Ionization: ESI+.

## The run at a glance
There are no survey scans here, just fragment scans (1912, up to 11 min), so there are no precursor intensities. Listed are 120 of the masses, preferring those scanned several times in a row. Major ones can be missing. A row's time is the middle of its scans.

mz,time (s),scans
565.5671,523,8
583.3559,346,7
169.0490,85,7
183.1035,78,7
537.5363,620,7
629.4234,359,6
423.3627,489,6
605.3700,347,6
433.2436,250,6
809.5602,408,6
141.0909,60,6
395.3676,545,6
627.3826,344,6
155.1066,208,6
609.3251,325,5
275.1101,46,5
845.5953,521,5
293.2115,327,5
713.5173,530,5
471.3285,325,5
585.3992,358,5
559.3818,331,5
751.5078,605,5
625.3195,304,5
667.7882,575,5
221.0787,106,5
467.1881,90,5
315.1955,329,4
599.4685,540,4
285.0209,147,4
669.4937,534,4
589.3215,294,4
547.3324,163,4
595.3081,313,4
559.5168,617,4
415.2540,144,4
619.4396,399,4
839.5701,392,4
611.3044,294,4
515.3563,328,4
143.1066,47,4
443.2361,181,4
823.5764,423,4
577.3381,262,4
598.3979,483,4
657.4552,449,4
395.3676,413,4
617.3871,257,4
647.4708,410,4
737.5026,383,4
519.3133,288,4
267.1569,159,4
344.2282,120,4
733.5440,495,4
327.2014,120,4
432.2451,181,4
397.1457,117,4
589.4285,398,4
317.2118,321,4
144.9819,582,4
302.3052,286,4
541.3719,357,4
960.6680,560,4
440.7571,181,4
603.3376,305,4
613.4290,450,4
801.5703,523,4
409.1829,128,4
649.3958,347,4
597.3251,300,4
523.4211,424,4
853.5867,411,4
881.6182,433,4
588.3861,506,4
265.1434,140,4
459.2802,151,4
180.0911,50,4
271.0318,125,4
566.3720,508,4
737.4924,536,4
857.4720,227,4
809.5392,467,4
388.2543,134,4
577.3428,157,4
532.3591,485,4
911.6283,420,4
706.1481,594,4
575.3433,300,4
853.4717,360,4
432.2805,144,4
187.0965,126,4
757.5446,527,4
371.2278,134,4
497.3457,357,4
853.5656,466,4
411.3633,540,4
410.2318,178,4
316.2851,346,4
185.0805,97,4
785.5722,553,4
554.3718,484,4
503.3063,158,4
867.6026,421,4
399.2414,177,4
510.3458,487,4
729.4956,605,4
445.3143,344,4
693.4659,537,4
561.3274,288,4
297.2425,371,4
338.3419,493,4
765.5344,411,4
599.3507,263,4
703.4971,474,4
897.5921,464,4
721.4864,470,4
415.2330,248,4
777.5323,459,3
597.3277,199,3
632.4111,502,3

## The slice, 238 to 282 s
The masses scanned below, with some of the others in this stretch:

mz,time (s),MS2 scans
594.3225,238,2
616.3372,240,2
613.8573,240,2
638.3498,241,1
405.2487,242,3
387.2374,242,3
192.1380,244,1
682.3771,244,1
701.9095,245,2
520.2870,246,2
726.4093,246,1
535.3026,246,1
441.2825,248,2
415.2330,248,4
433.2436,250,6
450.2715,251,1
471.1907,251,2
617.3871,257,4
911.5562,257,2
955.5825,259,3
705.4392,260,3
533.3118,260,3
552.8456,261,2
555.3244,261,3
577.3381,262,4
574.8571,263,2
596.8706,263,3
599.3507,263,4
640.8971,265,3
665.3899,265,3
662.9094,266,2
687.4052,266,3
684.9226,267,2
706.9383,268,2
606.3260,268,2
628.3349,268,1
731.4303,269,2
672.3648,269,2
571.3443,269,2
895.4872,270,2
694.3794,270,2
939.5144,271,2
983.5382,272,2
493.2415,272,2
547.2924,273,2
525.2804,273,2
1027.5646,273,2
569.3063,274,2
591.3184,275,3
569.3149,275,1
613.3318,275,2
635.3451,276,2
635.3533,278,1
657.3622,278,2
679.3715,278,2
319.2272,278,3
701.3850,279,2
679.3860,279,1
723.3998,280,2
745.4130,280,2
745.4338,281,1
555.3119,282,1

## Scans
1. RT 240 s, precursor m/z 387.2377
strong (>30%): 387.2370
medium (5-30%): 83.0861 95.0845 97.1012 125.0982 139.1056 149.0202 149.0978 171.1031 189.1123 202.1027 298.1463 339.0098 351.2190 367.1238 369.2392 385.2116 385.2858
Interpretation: Ion formula probably C20H35O7+. A better scan would help confirm this.

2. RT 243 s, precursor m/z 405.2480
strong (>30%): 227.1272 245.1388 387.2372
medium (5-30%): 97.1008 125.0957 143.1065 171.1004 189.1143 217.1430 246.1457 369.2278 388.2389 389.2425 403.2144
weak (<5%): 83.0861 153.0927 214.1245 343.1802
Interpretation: The ion is C20H37O8+. Confidence 1.00.
Annotated peaks:
97.1008 C7H13+
125.0957 C8H13O+
143.1065 C8H15O2+
171.1004 C9H15O3+
217.1430 C11H21O4+ (C9H16O4 lost)
227.1272 C12H19O4+ (C8H18O4 lost)
245.1388 C12H21O5+ (C8H16O3 lost)
369.2278 C20H33O6+ (2 H2O lost)
387.2372 C20H35O7+ (H2O lost)

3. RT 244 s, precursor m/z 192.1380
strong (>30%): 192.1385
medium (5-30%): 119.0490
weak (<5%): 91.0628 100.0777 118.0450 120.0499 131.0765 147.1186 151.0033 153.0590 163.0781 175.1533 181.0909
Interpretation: The ion is C12H18NO+. Confidence 1.00.
Annotated peaks:
119.0490 C8H7O+ (C4H11N lost)
192.1385 precursor

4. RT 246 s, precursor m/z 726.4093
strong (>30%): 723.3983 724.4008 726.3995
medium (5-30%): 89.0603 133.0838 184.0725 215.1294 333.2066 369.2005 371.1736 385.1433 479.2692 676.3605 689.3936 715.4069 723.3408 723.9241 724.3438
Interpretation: By mass alone: 89.0603 C4H9O2+. Often a marker: 89.0603 (polyethylene glycol unit); isomers are possible.

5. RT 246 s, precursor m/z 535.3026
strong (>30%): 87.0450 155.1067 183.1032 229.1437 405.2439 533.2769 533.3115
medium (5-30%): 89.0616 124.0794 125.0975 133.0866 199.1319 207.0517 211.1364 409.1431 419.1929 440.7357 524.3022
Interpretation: By mass alone: 155.1067 C9H15O2+.

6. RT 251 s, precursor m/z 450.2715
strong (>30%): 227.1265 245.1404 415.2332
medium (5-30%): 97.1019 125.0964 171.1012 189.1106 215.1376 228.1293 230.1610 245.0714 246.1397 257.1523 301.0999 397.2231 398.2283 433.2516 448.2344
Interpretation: The ion is C21H40NO9+. Confidence 1.00.
Annotated peaks:
97.1019 C7H13+
125.0964 C8H13O+
171.1012 C9H15O3+
227.1265 C12H19O4+
245.1404 C15H19NO2+•
397.2231 C21H33O7+ (2 H2O + NH3 lost)
415.2332 C21H35O8+ (H2O + NH3 lost)

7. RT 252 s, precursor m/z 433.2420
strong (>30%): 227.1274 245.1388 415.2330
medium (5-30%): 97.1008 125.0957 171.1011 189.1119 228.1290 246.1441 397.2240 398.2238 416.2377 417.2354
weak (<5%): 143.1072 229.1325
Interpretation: Ion formula probably C21H37O9+.
Annotated peaks:
97.1008 C7H13+
125.0957 C8H13O+
171.1011 C9H15O3+
189.1119 C9H17O4+
227.1274 C12H19O4+
245.1388 C12H21O5+ (C9H16O4 lost)
415.2330 C21H35O8+ (H2O lost)

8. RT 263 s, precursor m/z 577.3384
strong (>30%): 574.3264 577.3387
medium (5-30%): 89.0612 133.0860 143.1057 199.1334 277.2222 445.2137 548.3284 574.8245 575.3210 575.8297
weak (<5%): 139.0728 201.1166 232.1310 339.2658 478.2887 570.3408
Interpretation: Ion formula probably C32H49O9+. A better scan would help confirm this.

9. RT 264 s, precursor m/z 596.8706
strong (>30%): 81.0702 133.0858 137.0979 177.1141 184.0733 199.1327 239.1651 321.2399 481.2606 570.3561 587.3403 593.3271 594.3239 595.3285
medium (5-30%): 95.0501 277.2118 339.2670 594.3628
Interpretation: By mass alone: 133.0858 C6H13O3+, 81.0702 C6H9+. Often a marker: 133.0858 (polyethylene glycol unit); isomers are possible.

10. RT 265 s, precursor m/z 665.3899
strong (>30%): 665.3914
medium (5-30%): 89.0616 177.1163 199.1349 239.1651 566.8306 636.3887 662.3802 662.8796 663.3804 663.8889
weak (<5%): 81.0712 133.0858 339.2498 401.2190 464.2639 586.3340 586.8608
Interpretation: Ion formula probably C36H57O11+.

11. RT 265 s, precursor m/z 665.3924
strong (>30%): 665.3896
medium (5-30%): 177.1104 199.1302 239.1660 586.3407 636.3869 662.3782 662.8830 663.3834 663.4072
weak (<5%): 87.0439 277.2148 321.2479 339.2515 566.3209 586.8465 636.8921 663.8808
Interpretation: By mass alone: 87.0439 C4H7O2+.

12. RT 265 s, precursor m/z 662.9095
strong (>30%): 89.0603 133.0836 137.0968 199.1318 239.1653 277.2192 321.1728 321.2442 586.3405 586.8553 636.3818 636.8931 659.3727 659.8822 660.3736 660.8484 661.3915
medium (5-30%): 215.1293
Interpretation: By mass alone: 89.0603 C4H9O2+. Often a marker: 89.0603 (polyethylene glycol unit); isomers are possible.

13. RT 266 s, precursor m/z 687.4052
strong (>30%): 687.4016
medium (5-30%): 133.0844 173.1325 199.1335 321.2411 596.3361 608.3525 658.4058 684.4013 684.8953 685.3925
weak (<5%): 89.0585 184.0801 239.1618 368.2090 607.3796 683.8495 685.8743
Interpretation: By mass alone: 173.1325 C13H17+.

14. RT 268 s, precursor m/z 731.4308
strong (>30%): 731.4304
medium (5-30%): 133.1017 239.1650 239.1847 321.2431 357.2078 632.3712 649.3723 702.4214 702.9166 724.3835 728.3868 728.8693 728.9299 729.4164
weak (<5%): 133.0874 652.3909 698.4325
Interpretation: By mass alone: 133.1017 C10H13+.

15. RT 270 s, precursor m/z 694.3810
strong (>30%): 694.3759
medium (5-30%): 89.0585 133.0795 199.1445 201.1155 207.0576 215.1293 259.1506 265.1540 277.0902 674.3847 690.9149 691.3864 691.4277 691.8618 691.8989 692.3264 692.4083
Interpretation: Unknown.

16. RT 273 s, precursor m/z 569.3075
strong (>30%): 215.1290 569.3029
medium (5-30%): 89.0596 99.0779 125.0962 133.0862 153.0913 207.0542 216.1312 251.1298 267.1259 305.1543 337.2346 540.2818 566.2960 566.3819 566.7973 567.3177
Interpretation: By mass alone: 153.0913 C9H13O2+, 133.0862 C6H13O3+, 125.0962 C8H13O+, 89.0596 C4H9O2+. Often a marker: 133.0862 (polyethylene glycol unit), 89.0596 (polyethylene glycol unit); isomers are possible.

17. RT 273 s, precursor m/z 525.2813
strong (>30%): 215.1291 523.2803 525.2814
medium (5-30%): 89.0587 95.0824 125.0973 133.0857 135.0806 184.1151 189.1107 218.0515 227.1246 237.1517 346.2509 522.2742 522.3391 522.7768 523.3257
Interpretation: By mass alone: 135.0806 C9H11O+, 133.0857 C6H13O3+. Often a marker: 133.0857 (polyethylene glycol unit); isomers are possible.

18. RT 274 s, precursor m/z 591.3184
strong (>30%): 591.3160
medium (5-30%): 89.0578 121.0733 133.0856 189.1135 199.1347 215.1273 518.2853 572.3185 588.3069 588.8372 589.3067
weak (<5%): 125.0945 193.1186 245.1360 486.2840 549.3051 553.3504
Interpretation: Mass differences fit C2H2O to 549.3051. By mass alone: 133.0856 C6H13O3+. Often a marker: 133.0856 (polyethylene glycol unit); isomers are possible.

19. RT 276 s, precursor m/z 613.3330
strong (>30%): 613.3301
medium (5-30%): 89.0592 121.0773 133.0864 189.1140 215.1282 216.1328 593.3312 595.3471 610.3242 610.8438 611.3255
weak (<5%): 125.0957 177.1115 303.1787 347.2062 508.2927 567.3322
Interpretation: By mass alone: 133.0864 C6H13O3+, 125.0957 C8H13O+, 89.0592 C4H9O2+. Often a marker: 133.0864 (polyethylene glycol unit), 89.0592 (polyethylene glycol unit); isomers are possible.

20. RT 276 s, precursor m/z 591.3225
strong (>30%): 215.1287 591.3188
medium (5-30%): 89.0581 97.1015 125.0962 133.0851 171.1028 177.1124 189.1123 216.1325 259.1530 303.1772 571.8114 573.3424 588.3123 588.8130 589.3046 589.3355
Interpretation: By mass alone: 125.0962 C8H13O+, 97.1015 C7H13+.

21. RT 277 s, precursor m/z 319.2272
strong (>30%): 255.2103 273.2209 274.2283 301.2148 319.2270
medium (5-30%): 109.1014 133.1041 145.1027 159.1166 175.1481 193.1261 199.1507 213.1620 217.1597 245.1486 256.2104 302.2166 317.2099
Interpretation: C20H31O3+; most likely C20H30O3 as [M+H]+. No structure assigned. Confidence 0.78.
Annotated peaks:
109.1014 C8H13+
159.1166 C12H15+ (C8H16O3 lost)
175.1481 C13H19+ (C7H12O3 lost)
255.2103 C19H27+ (CH2O2 + H2O lost)
273.2209 C19H29O+ (CH2O2 lost)
274.2283 C19H30O+•
301.2148 C20H29O2+ (H2O lost)
319.2270 precursor
Structure candidates for C20H30O3 [M+H]+, most likely first:
Steviol, C=C1CC23CCC4C(C)(C(=O)O)CCCC4(C)C2CCC1(O)C3 17%
12-Hydroxyabietic acid, CC(C)C1=CC2=CCC3C(C)(C(=O)O)CCCC3(C)C2CC1O 4%
C=CC1(C)C=C2CCC3C(C)(C(=O)O)CCCC3(C)C2CC1O 4%
none of these 75%

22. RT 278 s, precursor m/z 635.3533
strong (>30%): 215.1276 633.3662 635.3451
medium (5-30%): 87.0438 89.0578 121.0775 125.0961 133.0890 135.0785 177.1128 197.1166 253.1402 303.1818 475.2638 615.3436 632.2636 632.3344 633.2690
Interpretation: By mass alone: 125.0961 C8H13O+, 87.0438 C4H7O2+.

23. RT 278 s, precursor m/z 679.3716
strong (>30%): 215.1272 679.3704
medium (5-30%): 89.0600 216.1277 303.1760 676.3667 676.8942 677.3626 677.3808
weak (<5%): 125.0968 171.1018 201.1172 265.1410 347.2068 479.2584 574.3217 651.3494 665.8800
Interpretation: By mass alone: 171.1018 C9H15O3+, 89.0600 C4H9O2+. Often a marker: 89.0600 (polyethylene glycol unit); isomers are possible.

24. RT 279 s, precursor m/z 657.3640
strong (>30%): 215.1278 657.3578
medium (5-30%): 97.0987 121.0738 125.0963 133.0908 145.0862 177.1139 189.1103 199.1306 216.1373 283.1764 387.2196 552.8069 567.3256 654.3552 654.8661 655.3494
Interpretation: Ion formula probably C35H54NaO10+. A better scan would help confirm this.

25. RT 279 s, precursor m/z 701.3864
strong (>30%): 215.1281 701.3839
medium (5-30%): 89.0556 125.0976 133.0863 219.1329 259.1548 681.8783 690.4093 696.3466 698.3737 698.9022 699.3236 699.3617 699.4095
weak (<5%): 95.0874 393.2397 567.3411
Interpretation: By mass alone: 133.0863 C6H13O3+. Often a marker: 133.0863 (polyethylene glycol unit); isomers are possible.

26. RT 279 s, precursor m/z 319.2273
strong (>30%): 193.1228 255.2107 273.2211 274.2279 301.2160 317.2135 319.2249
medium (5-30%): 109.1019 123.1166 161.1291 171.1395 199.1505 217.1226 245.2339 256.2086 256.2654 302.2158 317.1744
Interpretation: The ion is C20H31O3+. A better scan would help confirm this. Confidence 0.93.
Annotated peaks:
109.1019 C8H13+
123.1166 C9H15+ (C11H16O3 lost)
193.1228 C12H17O2+ (C8H14O lost)
217.1226 C14H17O2+ (C6H14O lost)
255.2107 C19H27+ (CH2O2 + H2O lost)
273.2211 C19H29O+ (CH2O2 lost)
274.2279 C19H30O+•
301.2160 C20H29O2+ (H2O lost)
319.2249 precursor

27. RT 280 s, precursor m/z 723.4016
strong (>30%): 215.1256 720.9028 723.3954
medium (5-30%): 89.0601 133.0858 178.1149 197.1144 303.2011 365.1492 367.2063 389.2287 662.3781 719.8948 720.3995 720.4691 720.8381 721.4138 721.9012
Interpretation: By mass alone: 133.0858 C6H13O3+, 89.0601 C4H9O2+. Often a marker: 89.0601 (polyethylene glycol unit); isomers are possible.

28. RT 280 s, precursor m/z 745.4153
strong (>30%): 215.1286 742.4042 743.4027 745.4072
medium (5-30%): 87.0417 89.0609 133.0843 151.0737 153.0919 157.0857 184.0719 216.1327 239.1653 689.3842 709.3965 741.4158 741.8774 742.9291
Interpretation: By mass alone: 157.0857 C8H13O3+.

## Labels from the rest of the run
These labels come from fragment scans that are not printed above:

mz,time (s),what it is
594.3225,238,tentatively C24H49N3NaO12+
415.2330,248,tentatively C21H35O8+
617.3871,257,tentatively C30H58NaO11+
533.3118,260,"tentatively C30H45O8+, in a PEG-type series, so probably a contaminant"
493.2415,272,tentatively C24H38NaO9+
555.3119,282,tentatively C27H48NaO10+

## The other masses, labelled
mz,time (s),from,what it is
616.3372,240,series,"likely an ethoxylated polymer, one of a series 44.026 Da apart in neutral mass"
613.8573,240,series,"likely an ethoxylated polymer, one of a series 44.026 Da apart in neutral mass"
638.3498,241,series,"likely an ethoxylated polymer, one of a series 44.026 Da apart in neutral mass"
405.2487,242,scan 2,C20H37O8+
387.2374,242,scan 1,tentatively C20H35O7+
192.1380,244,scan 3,C12H18NO+
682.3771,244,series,"likely an ethoxylated polymer, one of a series 44.026 Da apart in neutral mass"
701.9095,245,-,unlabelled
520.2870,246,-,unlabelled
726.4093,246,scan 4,unlabelled
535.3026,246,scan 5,unlabelled
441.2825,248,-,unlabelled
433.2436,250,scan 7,tentatively C21H37O9+
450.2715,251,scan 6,C21H40NO9+
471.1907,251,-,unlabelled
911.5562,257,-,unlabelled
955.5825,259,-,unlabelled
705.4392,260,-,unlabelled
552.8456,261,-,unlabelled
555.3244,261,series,"likely an ethoxylated polymer, one of a series 44.026 Da apart in neutral mass"
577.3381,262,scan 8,"tentatively C32H49O9+, in a PEG-type series, so probably a contaminant"
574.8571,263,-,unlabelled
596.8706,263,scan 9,unlabelled
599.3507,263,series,"likely an ethoxylated polymer, one of a series 44.026 Da apart in neutral mass"
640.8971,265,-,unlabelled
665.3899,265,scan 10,tentatively C36H57O11+
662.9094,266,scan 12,unlabelled
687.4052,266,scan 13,unlabelled
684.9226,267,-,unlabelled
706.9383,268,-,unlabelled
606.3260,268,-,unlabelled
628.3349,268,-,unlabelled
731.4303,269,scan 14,unlabelled
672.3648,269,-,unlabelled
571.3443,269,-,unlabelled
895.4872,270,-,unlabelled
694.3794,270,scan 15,unlabelled
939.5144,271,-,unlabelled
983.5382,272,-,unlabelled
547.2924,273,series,"likely an ethoxylated polymer, one of a series 44.026 Da apart in neutral mass"
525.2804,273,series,"likely an ethoxylated polymer, one of a series 44.026 Da apart in neutral mass"
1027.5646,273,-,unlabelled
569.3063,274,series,"likely an ethoxylated polymer, one of a series 44.026 Da apart in neutral mass"
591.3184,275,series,"likely an ethoxylated polymer, one of a series 44.026 Da apart in neutral mass"
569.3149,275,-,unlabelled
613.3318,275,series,"likely an ethoxylated polymer, one of a series 44.026 Da apart in neutral mass"
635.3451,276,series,"likely an ethoxylated polymer, one of a series 44.026 Da apart in neutral mass"
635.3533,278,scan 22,unlabelled
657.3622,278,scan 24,tentatively C35H54NaO10+
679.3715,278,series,"likely an ethoxylated polymer, one of a series 44.026 Da apart in neutral mass"
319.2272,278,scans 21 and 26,probably C20H30O3 [M+H]+
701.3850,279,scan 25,unlabelled
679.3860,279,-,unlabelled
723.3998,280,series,"likely an ethoxylated polymer, one of a series 44.026 Da apart in neutral mass"
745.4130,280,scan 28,unlabelled
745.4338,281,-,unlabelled